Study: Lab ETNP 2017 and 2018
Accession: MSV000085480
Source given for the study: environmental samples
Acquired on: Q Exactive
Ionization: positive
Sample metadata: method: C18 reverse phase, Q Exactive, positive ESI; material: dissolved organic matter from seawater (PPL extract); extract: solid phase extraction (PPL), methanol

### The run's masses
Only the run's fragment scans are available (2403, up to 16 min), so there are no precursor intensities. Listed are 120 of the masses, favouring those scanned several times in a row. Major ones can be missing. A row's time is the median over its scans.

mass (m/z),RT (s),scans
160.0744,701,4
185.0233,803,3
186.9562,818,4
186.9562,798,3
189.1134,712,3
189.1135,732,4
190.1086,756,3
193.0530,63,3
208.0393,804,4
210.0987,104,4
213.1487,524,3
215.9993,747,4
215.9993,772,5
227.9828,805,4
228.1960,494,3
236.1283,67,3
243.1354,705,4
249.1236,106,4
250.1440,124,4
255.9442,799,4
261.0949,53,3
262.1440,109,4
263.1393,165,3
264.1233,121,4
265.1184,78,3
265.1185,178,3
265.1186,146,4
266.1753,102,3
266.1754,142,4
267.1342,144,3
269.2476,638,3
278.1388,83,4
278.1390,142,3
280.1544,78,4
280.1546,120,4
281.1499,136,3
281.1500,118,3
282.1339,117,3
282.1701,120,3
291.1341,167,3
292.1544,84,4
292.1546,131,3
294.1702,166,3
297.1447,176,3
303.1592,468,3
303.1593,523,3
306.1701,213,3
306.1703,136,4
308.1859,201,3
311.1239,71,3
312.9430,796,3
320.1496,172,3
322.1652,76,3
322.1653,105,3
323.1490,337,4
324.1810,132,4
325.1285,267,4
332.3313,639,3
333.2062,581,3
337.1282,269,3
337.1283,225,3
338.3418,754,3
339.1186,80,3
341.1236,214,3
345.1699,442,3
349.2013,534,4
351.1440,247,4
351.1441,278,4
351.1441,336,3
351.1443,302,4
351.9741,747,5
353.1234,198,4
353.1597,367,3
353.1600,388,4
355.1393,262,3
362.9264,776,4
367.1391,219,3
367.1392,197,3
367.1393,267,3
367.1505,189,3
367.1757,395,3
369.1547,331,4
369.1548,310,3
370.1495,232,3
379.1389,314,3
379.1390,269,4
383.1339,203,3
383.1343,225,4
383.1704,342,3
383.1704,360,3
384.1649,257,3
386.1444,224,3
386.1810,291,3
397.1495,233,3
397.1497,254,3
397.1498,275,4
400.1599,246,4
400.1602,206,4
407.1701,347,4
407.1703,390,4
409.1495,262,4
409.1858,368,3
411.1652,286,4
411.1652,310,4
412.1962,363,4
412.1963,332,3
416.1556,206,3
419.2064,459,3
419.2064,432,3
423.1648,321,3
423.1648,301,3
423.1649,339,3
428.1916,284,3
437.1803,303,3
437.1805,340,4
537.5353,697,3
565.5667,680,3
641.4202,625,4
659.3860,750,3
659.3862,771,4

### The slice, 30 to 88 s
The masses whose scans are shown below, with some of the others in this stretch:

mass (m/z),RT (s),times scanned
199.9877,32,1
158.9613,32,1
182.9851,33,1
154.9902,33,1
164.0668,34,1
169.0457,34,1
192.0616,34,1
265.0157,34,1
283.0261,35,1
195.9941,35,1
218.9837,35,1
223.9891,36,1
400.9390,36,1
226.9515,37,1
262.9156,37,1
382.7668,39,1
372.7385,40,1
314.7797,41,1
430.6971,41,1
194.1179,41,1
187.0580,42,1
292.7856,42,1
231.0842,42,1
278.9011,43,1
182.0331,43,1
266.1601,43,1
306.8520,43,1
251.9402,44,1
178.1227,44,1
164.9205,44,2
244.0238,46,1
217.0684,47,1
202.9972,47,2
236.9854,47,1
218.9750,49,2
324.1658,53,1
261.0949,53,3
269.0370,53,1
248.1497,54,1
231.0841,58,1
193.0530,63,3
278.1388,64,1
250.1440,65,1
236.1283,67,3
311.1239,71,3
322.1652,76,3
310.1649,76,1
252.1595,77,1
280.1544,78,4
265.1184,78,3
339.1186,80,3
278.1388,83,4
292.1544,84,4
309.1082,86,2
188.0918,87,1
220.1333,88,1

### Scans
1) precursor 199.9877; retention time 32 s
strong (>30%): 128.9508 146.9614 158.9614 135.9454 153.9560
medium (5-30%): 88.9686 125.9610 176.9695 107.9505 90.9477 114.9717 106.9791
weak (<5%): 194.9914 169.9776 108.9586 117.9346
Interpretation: Likely inorganic or metal-containing ion.

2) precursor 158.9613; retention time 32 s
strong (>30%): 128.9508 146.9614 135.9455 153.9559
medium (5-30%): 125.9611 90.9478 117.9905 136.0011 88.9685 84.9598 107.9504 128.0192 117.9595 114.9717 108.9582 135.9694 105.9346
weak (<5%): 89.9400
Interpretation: Likely salt cluster ion.

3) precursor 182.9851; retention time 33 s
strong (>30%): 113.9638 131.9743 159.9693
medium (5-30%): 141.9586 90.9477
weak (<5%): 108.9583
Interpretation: Likely inorganic or metal-containing ion.

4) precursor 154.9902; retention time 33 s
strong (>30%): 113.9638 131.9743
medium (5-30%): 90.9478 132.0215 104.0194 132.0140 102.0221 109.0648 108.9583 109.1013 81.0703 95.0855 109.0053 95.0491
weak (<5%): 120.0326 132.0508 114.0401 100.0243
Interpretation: Probably not a sample metabolite as such: iron adduct ion, FeC4H7N2O+.

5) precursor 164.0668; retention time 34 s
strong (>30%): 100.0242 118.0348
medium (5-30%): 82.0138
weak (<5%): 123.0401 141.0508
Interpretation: Probably not a sample metabolite as such: magnesium adduct ion, MgC6H10N3O+.

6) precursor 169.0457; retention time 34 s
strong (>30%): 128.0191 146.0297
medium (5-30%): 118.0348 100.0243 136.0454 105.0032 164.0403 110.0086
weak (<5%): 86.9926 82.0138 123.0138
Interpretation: Probably not a sample metabolite as such: magnesium adduct ion, MgC5H9N2O3+.

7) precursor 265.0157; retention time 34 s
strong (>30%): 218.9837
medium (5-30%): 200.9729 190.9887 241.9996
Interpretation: Likely metal adduct ion.

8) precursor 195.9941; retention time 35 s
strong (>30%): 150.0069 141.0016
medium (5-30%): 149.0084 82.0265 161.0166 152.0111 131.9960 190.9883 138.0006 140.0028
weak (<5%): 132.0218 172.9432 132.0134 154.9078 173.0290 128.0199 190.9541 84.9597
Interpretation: Likely inorganic or metal-containing ion. A better scan would help confirm this.

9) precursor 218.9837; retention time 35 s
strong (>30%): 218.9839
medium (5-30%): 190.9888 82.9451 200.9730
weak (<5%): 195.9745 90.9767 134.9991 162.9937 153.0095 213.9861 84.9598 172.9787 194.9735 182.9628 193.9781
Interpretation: Likely inorganic or metal-containing ion.

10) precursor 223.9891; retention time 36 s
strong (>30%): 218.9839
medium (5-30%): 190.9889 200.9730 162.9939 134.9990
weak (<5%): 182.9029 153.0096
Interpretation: Likely metal adduct ion.

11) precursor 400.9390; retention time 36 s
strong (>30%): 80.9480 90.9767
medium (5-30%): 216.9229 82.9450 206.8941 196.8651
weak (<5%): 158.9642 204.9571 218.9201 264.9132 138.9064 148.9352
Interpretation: Likely inorganic or metal-containing ion.

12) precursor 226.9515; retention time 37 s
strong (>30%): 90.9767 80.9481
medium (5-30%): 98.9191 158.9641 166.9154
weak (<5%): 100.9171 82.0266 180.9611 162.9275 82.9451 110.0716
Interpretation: Likely salt cluster ion.

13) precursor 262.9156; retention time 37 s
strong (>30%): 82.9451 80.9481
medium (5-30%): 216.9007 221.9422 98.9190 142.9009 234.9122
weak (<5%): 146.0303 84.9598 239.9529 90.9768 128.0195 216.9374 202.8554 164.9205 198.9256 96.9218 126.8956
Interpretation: Likely inorganic or metal-containing ion.

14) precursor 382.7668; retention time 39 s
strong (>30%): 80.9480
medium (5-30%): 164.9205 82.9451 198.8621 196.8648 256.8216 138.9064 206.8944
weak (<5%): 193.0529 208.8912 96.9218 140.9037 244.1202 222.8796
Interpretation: Likely inorganic or metal-containing ion.

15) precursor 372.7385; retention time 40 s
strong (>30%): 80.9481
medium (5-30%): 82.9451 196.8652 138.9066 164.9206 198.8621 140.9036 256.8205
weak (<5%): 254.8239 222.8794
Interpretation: Likely inorganic or metal-containing ion.

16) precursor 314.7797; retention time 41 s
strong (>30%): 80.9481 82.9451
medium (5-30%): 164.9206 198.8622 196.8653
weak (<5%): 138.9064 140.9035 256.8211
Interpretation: Likely inorganic or metal-containing ion.

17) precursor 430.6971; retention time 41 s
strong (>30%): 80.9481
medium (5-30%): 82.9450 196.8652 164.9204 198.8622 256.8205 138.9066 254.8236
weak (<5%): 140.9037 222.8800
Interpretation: Likely inorganic or metal-containing ion.

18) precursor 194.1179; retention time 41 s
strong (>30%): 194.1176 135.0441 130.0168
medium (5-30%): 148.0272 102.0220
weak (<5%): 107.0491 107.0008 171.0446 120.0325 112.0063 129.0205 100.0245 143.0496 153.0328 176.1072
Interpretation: Tentative composition C11H16NO2+.

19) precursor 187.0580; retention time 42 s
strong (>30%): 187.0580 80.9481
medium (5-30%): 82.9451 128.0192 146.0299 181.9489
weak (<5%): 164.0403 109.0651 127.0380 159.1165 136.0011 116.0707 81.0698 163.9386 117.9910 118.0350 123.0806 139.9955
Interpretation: Tentative composition C6H12NaO5+. A better scan would help confirm this.

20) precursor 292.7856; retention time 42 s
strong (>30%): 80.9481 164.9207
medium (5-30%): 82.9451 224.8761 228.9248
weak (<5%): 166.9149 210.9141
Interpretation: Likely inorganic or metal-containing ion.

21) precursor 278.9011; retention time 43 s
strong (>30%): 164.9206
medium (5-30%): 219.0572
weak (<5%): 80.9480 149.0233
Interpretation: Likely inorganic or metal-containing ion.

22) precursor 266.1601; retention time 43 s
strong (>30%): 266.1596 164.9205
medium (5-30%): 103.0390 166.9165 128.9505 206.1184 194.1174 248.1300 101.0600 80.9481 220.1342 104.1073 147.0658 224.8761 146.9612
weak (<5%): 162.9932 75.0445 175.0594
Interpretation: Tentative composition C11H24NO6+. This ion alone may not settle the call.

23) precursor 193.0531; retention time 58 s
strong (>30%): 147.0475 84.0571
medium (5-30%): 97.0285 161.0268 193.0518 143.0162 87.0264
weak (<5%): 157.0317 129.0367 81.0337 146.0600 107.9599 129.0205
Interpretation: C7H13O4S+; most likely C7H12O4S as [M+H]+. No structure assigned.
Fragment ions:
- 87.0264 = C4H7S+ (loss of C3H6O4)
- 97.0285 = C5H5O2+
- 143.0162 = C6H7O2S+
- 147.0475 = C6H11O2S+ (loss of CH2O2)
- 161.0268 = C6H9O3S+ (loss of CH4O)
- 193.0518 = precursor

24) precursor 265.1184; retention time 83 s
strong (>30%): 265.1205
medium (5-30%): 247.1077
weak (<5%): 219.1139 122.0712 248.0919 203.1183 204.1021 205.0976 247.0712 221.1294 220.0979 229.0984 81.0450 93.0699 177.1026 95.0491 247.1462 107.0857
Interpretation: Precursor loses H2O to 247.1077, CH2O2 to 219.1139. Ranked ion formulas (unconfirmed): C13H17N2O4+, score 0.94. The first would be C13H16N2O4 as [M+H]+. Assuming C13H17N2O4+: fragment formulas: 248.0919 C13H14NO4+, 247.1077 C13H15N2O3+, 221.1294 C12H17N2O2+, 220.0979 C12H14NO3+, 219.1139 C12H15N2O2+, 205.0976 C11H13N2O2+, 204.1021 C12H14NO2+, 203.1183 C12H15N2O+, 177.1026 C10H13N2O+, 107.0857 C8H11+, 95.0491 C6H7O+, 93.0699 C7H9+, 81.0450 C4H5N2+. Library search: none.

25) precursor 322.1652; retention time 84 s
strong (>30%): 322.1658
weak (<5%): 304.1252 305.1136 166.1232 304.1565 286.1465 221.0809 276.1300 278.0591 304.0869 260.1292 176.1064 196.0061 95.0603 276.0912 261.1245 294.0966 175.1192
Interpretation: Ion formula C17H24NO5+; adduct and structure open. A better scan would help confirm this.

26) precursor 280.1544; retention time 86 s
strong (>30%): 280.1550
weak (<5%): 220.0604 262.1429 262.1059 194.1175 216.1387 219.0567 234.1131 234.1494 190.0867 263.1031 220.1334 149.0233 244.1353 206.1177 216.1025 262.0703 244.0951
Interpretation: Tentative composition C15H22NO4+.

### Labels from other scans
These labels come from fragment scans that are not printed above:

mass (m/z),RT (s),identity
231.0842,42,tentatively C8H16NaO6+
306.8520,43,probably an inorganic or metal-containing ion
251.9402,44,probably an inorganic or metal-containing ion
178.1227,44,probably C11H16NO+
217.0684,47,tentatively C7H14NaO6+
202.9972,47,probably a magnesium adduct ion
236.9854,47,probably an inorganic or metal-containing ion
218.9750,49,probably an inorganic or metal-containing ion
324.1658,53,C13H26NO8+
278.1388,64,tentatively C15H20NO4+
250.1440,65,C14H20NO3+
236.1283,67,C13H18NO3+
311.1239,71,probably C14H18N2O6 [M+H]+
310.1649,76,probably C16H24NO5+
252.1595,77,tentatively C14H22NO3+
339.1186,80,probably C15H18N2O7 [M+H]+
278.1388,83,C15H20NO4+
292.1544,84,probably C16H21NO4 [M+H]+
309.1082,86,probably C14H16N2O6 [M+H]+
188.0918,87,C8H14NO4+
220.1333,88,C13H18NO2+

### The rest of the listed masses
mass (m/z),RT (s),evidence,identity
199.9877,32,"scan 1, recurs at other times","probably an inorganic or metal-containing ion (perhaps background, or a peak's tail)"
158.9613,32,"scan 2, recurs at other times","probably a salt cluster ion (perhaps background, or a peak's tail)"
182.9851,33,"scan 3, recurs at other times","probably an inorganic or metal-containing ion (perhaps background, or a peak's tail)"
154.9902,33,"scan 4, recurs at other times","probably an iron adduct ion (perhaps background, or a peak's tail)"
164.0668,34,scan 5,probably a magnesium adduct ion
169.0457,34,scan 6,probably a magnesium adduct ion
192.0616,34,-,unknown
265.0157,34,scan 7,probably a metal adduct ion
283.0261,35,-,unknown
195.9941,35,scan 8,probably an inorganic or metal-containing ion
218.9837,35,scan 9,probably an inorganic or metal-containing ion
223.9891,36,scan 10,probably a metal adduct ion
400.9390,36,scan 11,probably an inorganic or metal-containing ion
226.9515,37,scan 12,probably a salt cluster ion
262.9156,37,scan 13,probably an inorganic or metal-containing ion
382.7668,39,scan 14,probably an inorganic or metal-containing ion
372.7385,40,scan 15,probably an inorganic or metal-containing ion
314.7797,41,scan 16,probably an inorganic or metal-containing ion
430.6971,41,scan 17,probably an inorganic or metal-containing ion
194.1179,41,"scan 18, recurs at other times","tentatively C11H16NO2+ (perhaps background, or a peak's tail)"
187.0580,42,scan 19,tentatively C6H12NaO5+
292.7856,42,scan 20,probably an inorganic or metal-containing ion
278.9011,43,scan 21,probably an inorganic or metal-containing ion
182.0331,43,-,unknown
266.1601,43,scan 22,tentatively C11H24NO6+
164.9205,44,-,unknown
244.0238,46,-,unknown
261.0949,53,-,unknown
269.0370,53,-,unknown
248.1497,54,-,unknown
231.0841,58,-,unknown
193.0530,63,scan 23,probably C7H12O4S [M+H]+
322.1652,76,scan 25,probably C17H24NO5+
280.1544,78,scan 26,tentatively C15H22NO4+
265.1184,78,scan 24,unknown